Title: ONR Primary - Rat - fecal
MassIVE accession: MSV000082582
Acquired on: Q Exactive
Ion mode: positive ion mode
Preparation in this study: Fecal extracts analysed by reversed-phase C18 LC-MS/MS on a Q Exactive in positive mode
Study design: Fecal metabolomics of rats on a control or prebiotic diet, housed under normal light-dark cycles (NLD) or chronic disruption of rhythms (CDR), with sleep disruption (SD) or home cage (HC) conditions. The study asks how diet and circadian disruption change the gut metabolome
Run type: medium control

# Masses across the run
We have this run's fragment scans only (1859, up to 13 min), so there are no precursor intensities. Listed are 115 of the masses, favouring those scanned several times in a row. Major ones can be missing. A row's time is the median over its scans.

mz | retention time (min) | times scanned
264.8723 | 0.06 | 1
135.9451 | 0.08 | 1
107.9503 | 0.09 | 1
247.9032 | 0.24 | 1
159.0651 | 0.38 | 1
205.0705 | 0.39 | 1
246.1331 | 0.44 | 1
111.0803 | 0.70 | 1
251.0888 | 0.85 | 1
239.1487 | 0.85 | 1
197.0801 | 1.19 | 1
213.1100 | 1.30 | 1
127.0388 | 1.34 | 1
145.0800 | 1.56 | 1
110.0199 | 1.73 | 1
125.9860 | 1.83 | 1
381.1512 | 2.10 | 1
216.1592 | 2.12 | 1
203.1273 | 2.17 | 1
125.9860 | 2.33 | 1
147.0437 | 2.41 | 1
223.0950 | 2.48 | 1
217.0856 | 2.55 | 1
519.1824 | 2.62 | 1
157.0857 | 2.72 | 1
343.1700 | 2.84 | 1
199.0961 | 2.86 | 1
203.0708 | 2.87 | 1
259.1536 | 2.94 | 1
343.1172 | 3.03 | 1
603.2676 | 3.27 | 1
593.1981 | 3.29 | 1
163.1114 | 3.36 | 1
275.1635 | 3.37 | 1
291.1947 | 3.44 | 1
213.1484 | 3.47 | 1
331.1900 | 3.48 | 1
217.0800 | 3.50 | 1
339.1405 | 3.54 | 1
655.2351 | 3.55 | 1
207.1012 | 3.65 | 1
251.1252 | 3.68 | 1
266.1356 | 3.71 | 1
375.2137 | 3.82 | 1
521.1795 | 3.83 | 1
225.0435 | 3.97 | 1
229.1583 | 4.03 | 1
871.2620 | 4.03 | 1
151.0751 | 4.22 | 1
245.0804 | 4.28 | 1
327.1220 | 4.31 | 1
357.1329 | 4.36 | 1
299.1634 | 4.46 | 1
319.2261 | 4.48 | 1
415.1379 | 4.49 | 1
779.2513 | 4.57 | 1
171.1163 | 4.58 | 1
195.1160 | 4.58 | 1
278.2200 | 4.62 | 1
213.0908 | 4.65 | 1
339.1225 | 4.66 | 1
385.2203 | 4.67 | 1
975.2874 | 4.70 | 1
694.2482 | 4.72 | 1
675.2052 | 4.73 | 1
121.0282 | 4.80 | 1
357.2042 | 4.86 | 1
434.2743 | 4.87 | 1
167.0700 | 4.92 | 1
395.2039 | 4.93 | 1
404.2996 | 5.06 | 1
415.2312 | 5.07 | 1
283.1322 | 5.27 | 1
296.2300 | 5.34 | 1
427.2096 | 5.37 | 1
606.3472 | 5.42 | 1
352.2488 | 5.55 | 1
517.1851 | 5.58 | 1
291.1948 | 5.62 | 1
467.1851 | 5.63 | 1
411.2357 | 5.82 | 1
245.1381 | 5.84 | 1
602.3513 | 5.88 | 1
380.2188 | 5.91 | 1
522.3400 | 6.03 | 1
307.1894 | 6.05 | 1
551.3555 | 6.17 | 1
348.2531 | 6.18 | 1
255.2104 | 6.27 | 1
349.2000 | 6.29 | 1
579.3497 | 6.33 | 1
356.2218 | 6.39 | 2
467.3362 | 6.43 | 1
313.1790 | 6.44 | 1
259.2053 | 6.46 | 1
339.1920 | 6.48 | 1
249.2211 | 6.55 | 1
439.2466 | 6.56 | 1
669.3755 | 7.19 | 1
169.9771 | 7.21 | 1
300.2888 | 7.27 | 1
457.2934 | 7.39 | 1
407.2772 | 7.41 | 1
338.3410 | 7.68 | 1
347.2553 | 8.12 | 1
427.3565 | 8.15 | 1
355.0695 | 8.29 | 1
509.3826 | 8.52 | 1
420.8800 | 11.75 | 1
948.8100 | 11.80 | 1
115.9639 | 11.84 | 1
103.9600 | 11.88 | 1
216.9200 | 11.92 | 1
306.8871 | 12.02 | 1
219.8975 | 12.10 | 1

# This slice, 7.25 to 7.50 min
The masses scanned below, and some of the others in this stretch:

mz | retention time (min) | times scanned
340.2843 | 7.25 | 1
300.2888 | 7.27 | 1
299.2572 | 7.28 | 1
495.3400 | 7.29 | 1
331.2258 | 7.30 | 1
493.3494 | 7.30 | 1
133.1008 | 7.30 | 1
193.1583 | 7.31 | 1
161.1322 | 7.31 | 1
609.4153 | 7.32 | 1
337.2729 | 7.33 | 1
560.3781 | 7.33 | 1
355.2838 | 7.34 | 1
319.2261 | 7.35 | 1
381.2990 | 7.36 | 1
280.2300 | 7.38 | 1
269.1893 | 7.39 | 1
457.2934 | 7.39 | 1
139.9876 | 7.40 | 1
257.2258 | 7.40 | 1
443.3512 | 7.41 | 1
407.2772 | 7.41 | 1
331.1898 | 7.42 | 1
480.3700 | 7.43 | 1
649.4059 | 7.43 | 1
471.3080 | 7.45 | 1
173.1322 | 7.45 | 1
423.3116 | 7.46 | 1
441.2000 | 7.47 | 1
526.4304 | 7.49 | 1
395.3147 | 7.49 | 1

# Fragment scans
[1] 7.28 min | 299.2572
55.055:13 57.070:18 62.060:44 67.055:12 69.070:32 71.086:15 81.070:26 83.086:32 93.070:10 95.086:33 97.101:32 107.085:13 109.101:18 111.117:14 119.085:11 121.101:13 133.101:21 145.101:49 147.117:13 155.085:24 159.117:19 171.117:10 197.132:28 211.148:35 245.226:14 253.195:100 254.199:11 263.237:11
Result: Ion formula C18H35O3+; adduct and structure open. Estimated probability 1.00.
Annotated peaks:
  263.237: C18H31O+ (2 H2O lost)
  245.226: C18H29+ (3 H2O lost)
  159.117: C12H15+
  147.117: C11H15+
  145.101: C11H13+
  133.101: C10H13+
  121.101: C9H13+
  119.085: C9H11+
  111.117: C8H15+ (C10H20O3 lost)
  109.101: C8H13+ (C10H22O3 lost)
  107.085: C8H11+
  97.101: C7H13+
  95.086: C7H11+
  93.070: C7H9+
  83.086: C6H11+
  81.070: C6H9+
  71.086: C5H11+
  69.070: C5H9+
  67.055: C5H7+
  57.070: C4H9+
  55.055: C4H7+

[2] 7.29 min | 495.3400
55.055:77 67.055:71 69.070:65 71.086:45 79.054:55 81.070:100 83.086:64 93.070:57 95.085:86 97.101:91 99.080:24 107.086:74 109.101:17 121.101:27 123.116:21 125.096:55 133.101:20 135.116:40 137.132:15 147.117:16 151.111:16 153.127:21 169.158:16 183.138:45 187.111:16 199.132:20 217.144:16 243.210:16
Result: Fragments with one fitting formula: 147.117 C11H15+, 137.132 C10H17+, 135.116 C10H15+, 133.101 C10H13+, 125.096 C8H13O+, 123.116 C9H15+, 121.101 C9H13+, 109.101 C8H13+, 107.086 C8H11+, 99.080 C6H11O+, 97.101 C7H13+, 95.085 C7H11+, 93.070 C7H9+, 83.086 C6H11+, 81.070 C6H9+, 79.054 C6H7+, 71.086 C5H11+, 69.070 C5H9+, 67.055 C5H7+, 55.055 C4H7+.

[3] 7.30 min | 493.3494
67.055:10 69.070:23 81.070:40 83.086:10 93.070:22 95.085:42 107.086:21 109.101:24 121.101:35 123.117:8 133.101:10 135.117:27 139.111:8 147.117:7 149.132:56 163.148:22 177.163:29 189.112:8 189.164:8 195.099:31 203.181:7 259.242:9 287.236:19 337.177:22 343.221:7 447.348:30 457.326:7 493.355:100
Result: Fragments with one fitting formula: 163.148 C12H19+, 149.132 C11H17+, 147.117 C11H15+, 139.111 C9H15O+, 135.117 C10H15+, 133.101 C10H13+, 123.117 C9H15+, 121.101 C9H13+, 109.101 C8H13+, 107.086 C8H11+, 95.085 C7H11+, 93.070 C7H9+, 83.086 C6H11+, 81.070 C6H9+, 69.070 C5H9+, 67.055 C5H7+.

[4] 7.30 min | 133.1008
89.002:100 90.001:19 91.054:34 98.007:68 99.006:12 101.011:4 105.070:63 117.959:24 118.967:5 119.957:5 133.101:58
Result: Ion formula C10H13+; adduct and structure open. Much of the strong signal is not assigned to this ion.

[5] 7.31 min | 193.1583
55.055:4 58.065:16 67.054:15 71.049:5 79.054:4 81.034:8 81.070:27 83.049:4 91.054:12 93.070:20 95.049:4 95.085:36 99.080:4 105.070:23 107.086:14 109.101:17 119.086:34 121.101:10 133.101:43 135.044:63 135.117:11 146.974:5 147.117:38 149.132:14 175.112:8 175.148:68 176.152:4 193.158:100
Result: Likely formula C13H20O ([M+H]+, ion C13H21O+). Estimated probability 0.80.
Annotated peaks:
  193.158: C13H21O+ precursor
  175.148: C13H19+ (H2O lost)
  149.132: C11H17+ (C2H4O lost)
  147.117: C11H15+ (C2H6O lost)
  135.117: C10H15+ (C3H6O lost)
  133.101: C10H13+ (C3H8O lost)
  121.101: C9H13+ (C4H8O lost)
  119.086: C9H11+ (C4H10O lost)
  109.101: C8H13+ (C5H8O lost)
  107.086: C8H11+ (C5H10O lost)
  105.070: C8H9+ (C5H12O lost)
  99.080: C6H11O+ (C7H10 lost)
  95.085: C7H11+ (C6H10O lost)
  95.049: C6H7O+ (C7H14 lost)
  93.070: C7H9+ (C6H12O lost)
  91.054: C7H7+ (C6H14O lost)
  83.049: C5H7O+ (C8H14 lost)
  81.070: C6H9+ (C7H12O lost)
  81.034: C5H5O+ (C8H16 lost)
  79.054: C6H7+ (C7H14O lost)
  71.049: C4H7O+ (C9H14 lost)
  67.054: C5H7+ (C8H14O lost)
  55.055: C4H7+ (C9H14O lost)

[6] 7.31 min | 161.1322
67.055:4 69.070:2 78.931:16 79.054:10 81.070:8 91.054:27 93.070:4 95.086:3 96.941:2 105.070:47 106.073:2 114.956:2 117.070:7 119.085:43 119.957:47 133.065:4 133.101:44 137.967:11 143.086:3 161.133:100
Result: Ion formula C12H17+; adduct and structure open. May be an in-source fragment. Estimated probability 1.00.
Annotated peaks:
  161.133: C12H17+ precursor
  133.101: C10H13+ (C2H4 lost)
  119.085: C9H11+ (C3H6 lost)
  117.070: C9H9+ (C3H8 lost)
  105.070: C8H9+ (C4H8 lost)
  95.086: C7H11+ (C5H6 lost)
  93.070: C7H9+ (C5H8 lost)
  91.054: C7H7+ (C5H10 lost)
  81.070: C6H9+ (C6H8 lost)
  79.054: C6H7+ (C6H10 lost)
  69.070: C5H9+ (C7H8 lost)
  67.055: C5H7+ (C7H10 lost)

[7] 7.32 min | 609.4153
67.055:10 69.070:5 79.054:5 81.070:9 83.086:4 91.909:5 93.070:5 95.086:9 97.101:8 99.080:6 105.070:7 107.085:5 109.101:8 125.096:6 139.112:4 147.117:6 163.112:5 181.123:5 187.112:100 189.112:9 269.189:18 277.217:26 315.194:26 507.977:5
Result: Candidate ion formulas, none certain: C38H57O6+ 0.14. Fragments with one fitting formula: 163.112 C11H15O+, 147.117 C11H15+, 125.096 C8H13O+, 109.101 C8H13+, 107.085 C8H11+, 105.070 C8H9+, 99.080 C6H11O+, 97.101 C7H13+, 95.086 C7H11+, 81.070 C6H9+, 69.070 C5H9+, 67.055 C5H7+.

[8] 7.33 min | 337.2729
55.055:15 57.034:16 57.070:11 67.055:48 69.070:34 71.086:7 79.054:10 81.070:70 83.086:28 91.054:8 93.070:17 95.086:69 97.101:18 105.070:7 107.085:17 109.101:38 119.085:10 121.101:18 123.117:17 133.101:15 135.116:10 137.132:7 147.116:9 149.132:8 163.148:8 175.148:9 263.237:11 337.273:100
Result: Ion formula C21H37O3+; adduct and structure open. Estimated probability 1.00.
Annotated peaks:
  337.273: C21H37O3+ precursor
  263.237: C18H31O+ (C3H6O2 lost)
  175.148: C13H19+ (C8H18O3 lost)
  163.148: C12H19+ (C9H18O3 lost)
  149.132: C11H17+ (C10H20O3 lost)
  147.116: C11H15+ (C10H22O3 lost)
  137.132: C10H17+
  135.116: C10H15+
  133.101: C10H13+
  123.117: C9H15+
  121.101: C9H13+
  119.085: C9H11+
  109.101: C8H13+
  107.085: C8H11+
  105.070: C8H9+
  97.101: C7H13+
  95.086: C7H11+
  93.070: C7H9+
  91.054: C7H7+
  83.086: C6H11+
  81.070: C6H9+
  79.054: C6H7+
  71.086: C5H11+
  69.070: C5H9+
  67.055: C5H7+
  57.070: C4H9+
  57.034: C3H5O+
  55.055: C4H7+

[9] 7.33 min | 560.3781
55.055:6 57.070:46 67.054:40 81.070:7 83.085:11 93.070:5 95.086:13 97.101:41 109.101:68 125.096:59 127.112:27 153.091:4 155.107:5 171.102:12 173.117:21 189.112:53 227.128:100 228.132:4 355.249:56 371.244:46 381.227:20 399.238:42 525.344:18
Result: Ion formula probably C29H54NO9+.
Annotated peaks:
  525.344: C29H49O8+ (H2O + NH3 lost)
  399.238: C21H35O7+ (C8H19NO2 lost)
  371.244: C20H35O6+ (C9H19NO3 lost)
  355.249: C20H35O5+
  227.128: C12H19O4+
  189.112: C9H17O4+
  173.117: C9H17O3+
  171.102: C9H15O3+
  155.107: C9H15O2+
  153.091: C9H13O2+
  127.112: C8H15O+
  125.096: C8H13O+
  109.101: C8H13+
  97.101: C7H13+
  95.086: C7H11+
  93.070: C7H9+
  83.085: C6H11+
  81.070: C6H9+
  67.054: C5H7+
  57.070: C4H9+
  55.055: C4H7+

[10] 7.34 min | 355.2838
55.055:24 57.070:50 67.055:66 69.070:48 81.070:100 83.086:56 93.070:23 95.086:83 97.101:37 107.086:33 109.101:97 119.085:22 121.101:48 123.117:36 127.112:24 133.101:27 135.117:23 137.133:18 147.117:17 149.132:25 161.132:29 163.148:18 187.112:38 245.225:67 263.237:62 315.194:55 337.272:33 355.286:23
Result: Likely formula C21H38O4 ([M+H]+, ion C21H39O4+). Estimated probability 0.96.
Annotated peaks:
  355.286: C21H39O4+ precursor
  263.237: C18H31O+ (C3H8O3 lost)
  245.225: C18H29+
  187.112: C13H15O+
  163.148: C12H19+ (C9H20O4 lost)
  161.132: C12H17+
  149.132: C11H17+
  147.117: C11H15+
  137.133: C10H17+
  135.117: C10H15+
  133.101: C10H13+
  127.112: C8H15O+
  123.117: C9H15+
  121.101: C9H13+
  119.085: C9H11+
  109.101: C8H13+
  107.086: C8H11+
  97.101: C7H13+
  95.086: C7H11+
  93.070: C7H9+
  83.086: C6H11+
  81.070: C6H9+
  69.070: C5H9+
  67.055: C5H7+
  57.070: C4H9+
  55.055: C4H7+

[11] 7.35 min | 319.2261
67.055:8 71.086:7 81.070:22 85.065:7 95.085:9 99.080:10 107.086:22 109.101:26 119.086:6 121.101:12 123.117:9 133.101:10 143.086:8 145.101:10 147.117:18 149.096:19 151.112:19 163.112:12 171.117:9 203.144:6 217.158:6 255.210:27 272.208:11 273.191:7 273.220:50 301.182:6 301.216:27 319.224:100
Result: Neutral losses: H2O to 301.216, CH2O2 to 273.220, CH2O2 + H2O to 255.210. Fragments with one fitting formula: 171.117 C13H15+, 163.112 C11H15O+, 151.112 C10H15O+, 149.096 C10H13O+, 147.117 C11H15+, 145.101 C11H13+, 133.101 C10H13+, 121.101 C9H13+, 119.086 C9H11+, 109.101 C8H13+, 107.086 C8H11+, 99.080 C6H11O+, 95.085 C7H11+, 85.065 C5H9O+, 81.070 C6H9+, 71.086 C5H11+, 67.055 C5H7+.

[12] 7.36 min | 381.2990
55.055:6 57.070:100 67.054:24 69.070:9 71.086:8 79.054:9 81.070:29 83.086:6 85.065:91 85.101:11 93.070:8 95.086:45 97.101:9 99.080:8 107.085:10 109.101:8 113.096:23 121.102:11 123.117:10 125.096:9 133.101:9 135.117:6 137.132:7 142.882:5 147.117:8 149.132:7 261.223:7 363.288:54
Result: Ion formula C23H41O4+; adduct and structure open. Estimated probability 0.95.
Annotated peaks:
  363.288: C23H39O3+ (H2O lost)
  149.132: C11H17+
  147.117: C11H15+
  137.132: C10H17+
  135.117: C10H15+
  133.101: C10H13+
  125.096: C8H13O+
  123.117: C9H15+
  121.102: C9H13+
  113.096: C7H13O+
  109.101: C8H13+
  107.085: C8H11+
  99.080: C6H11O+
  97.101: C7H13+
  95.086: C7H11+
  93.070: C7H9+
  85.101: C6H13+
  85.065: C5H9O+
  83.086: C6H11+
  81.070: C6H9+
  79.054: C6H7+
  71.086: C5H11+
  69.070: C5H9+
  67.054: C5H7+
  57.070: C4H9+
  55.055: C4H7+

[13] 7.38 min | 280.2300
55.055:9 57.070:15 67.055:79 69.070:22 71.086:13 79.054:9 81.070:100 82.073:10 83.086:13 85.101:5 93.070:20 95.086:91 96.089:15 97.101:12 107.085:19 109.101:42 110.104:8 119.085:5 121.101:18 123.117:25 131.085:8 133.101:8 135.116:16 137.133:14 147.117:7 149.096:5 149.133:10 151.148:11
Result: Fragments with one fitting formula: 79.054 C6H7+, 71.086 C5H11+, 69.070 C5H9+, 67.055 C5H7+, 57.070 C4H9+, 55.055 C4H7+.

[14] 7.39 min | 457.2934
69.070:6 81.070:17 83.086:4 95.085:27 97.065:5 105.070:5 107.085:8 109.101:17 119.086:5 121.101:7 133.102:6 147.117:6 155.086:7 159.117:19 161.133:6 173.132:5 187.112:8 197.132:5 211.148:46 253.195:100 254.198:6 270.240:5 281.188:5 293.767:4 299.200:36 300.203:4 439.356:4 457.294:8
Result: Ion formula probably C28H41O5+. Estimated probability 0.83.
Annotated peaks:
  457.294: C28H41O5+ precursor
  299.200: C20H27O2+ (C8H14O3 lost)
  253.195: C19H25+
  211.148: C16H19+
  197.132: C15H17+
  187.112: C13H15O+
  173.132: C13H17+
  161.133: C12H17+
  159.117: C12H15+
  155.086: C12H11+
  147.117: C11H15+
  133.102: C10H13+
  121.101: C9H13+
  119.086: C9H11+
  109.101: C8H13+
  107.085: C8H11+
  105.070: C8H9+
  97.065: C6H9O+
  95.085: C7H11+
  83.086: C6H11+
  81.070: C6H9+
  69.070: C5H9+

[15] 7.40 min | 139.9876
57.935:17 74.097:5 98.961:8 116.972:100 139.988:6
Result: Reads as inorganic or metal-containing ion. Estimated probability 0.80.

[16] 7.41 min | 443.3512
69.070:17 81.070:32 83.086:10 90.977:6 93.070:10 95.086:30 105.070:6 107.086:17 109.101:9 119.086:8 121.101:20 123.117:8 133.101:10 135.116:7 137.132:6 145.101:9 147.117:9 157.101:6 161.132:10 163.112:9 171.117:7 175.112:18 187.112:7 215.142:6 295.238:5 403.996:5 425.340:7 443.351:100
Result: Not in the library, but it fragments like Oleanolic acid (CC1(C)CCC2(C(=O)O)CCC3(C)C(=CCC4C5(C)CCC(O)C(C)(C)C5CCC43C)C2C1) offset by -14.0157 = -CH2. Likely C29H46O3, observed as [M+H]+. The formula is firmer than the structure.
Annotated peaks:
  443.351: C29H47O3+ precursor
  187.112: C13H15O+
  175.112: C12H15O+
  171.117: C13H15+
  163.112: C11H15O+
  161.132: C12H17+
  157.101: C12H13+
  147.117: C11H15+
  145.101: C11H13+
  137.132: C10H17+
  135.116: C10H15+
  133.101: C10H13+
  123.117: C9H15+
  121.101: C9H13+
  119.086: C9H11+
  109.101: C8H13+
  107.086: C8H11+
  105.070: C8H9+
  95.086: C7H11+
  93.070: C7H9+
  83.086: C6H11+
  81.070: C6H9+
  69.070: C5H9+

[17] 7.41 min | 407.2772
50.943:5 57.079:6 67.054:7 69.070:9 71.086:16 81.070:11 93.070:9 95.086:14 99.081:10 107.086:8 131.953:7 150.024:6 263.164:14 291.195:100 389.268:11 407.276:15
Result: Candidate ion formulas, none certain: C24H39O5+ 0.89. If C24H39O5+: fragments: 389.268 C24H37O4+, 291.195 C18H27O3+, 263.164 C16H23O3+, 107.086 C8H11+, 99.081 C6H11O+, 95.086 C7H11+, 93.070 C7H9+, 81.070 C6H9+, 71.086 C5H11+, 69.070 C5H9+, 67.054 C5H7+. Neutral losses: H2O to 389.268.

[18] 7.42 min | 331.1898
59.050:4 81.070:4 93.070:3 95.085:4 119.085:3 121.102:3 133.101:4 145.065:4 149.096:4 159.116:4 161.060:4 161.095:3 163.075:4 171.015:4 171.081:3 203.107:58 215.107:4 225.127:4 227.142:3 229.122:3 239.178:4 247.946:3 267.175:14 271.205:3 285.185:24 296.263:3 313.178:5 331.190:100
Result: Likely 15-Hydroxy-7-oxodehydroabietic acid, CC(C)(O)c1ccc2c(c1)C(=O)CC1C(C)(C(=O)O)CCCC21C or a close isomer (C20H26O4, [M+H]+). Estimated probability 0.75. Likely class: Prenol lipids.
Annotated peaks:
  331.190: C20H27O4+ precursor
  285.185: C19H25O2+ (CH2O2 lost)
  267.175: C19H23O+ (CH2O2 + H2O lost)
  229.122: C15H17O2+ (C5H10O2 lost)
  225.127: C16H17O+ (C4H10O3 lost)
  215.107: C14H15O2+ (C6H12O2 lost)
  203.107: C13H15O2+ (C7H12O2 lost)
  171.081: C12H11O+ (C8H16O3 lost)
  163.075: C10H11O2+ (C10H16O2 lost)
  161.095: C11H13O+ (C9H14O3 lost)
  161.060: C10H9O2+ (C10H18O2 lost)
  159.116: C12H15+ (C8H12O4 lost)
  149.096: C10H13O+ (C10H14O3 lost)
  145.065: C10H9O+ (C10H18O3 lost)
  133.101: C10H13+ (C10H14O4 lost)
  121.102: C9H13+
  119.085: C9H11+
  95.085: C7H11+
  93.070: C7H9+
  81.070: C6H9+
  59.050: C3H7O+
Structure candidates for C20H26O4 [M+H]+, most likely first:
  0.21 15-Hydroxy-7-oxodehydroabietic acid, CC(C)(O)c1ccc2c(c1)C(=O)CC1C(C)(C(=O)O)CCCC21C
  0.04 C=C1C(=O)C23CCC4C(C)(C(=O)O)CCCC4(C)C2=CCC1(O)C3
  0.75 something else

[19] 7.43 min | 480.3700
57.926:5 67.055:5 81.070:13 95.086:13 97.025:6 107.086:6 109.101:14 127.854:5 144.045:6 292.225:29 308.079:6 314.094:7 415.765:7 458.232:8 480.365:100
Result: Fragments with one fitting formula: 109.101 C8H13+, 107.086 C8H11+, 95.086 C7H11+, 81.070 C6H9+, 67.055 C5H7+.

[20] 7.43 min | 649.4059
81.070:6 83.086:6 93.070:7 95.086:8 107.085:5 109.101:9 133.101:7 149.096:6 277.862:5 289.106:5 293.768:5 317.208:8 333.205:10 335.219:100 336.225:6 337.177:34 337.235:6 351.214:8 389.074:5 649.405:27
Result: Candidate ion formulas, none certain: C38H58NaO7+ 0.19. Fragments with one fitting formula: 133.101 C10H13+, 109.101 C8H13+, 107.085 C8H11+, 95.086 C7H11+, 93.070 C7H9+, 83.086 C6H11+, 81.070 C6H9+.

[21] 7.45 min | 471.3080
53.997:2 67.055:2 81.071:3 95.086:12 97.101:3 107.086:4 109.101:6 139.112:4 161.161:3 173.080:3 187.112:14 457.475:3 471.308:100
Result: Candidate ion formulas, none certain: C29H43O5+ 0.25. Fragments with one fitting formula: 139.112 C9H15O+, 109.101 C8H13+, 107.086 C8H11+, 97.101 C7H13+, 95.086 C7H11+, 67.055 C5H7+.

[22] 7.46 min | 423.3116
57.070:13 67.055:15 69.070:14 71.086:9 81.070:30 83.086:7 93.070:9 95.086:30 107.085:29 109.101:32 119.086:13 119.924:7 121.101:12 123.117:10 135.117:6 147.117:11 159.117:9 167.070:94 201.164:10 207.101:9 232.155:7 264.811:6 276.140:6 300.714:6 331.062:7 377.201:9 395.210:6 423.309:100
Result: Fragments with one fitting formula: 167.070 C9H11O3+, 159.117 C12H15+, 147.117 C11H15+, 135.117 C10H15+, 123.117 C9H15+, 121.101 C9H13+, 119.086 C9H11+, 109.101 C8H13+, 107.085 C8H11+, 95.086 C7H11+, 93.070 C7H9+, 83.086 C6H11+, 81.070 C6H9+, 69.070 C5H9+, 67.055 C5H7+, 57.070 C4H9+.

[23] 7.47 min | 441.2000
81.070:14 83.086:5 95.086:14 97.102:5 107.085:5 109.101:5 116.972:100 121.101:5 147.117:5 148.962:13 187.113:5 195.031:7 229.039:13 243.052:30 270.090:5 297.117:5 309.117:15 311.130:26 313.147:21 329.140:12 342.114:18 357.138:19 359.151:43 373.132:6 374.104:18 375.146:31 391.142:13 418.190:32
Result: Fragments with one fitting formula: 147.117 C11H15+, 121.101 C9H13+, 107.085 C8H11+, 95.086 C7H11+, 83.086 C6H11+, 81.070 C6H9+.

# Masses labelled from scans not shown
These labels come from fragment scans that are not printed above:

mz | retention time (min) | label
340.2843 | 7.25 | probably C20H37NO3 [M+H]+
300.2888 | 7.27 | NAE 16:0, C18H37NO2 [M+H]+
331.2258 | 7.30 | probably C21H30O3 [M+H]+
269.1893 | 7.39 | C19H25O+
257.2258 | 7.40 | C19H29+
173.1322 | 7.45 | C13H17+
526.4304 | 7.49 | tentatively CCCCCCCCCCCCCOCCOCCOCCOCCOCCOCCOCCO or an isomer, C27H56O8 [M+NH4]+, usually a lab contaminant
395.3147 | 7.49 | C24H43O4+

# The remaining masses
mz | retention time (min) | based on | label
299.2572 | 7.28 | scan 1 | C18H35O3+
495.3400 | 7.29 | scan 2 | unknown
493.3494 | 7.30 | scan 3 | unknown
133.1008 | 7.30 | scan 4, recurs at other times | probably C10H13+ (the spectrum may be mixed) (perhaps background, or a peak's tail)
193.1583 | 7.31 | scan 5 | probably C13H20O [M+H]+
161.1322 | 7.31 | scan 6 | C12H17+
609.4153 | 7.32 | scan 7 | unknown
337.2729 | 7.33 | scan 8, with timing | probably [M+H-H2O]+ of the molecule that gives 355.2838 (C21H38O4)
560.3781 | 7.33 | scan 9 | tentatively C29H54NO9+
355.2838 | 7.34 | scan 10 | probably C21H38O4 [M+H]+
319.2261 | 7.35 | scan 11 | unknown
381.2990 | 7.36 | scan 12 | C23H41O4+
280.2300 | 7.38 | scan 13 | unknown
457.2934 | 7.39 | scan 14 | tentatively C28H41O5+
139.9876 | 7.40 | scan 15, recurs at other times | probably an inorganic or metal-containing ion (perhaps background, or a peak's tail)
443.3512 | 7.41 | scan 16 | probably C29H46O3 [M+H]+
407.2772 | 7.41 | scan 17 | unknown
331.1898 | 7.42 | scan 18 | likely 15-Hydroxy-7-oxodehydroabietic acid or an isomer, C20H26O4 [M+H]+
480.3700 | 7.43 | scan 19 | unknown
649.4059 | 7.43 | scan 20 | unknown
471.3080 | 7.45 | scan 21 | unknown
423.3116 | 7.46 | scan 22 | unknown
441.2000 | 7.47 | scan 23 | unknown

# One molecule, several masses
- At 7.34 min, 2 masses probably come from one molecule, C21H38O4: 355.2838 [M+H]+ and 337.2729 [M+H-H2O]+.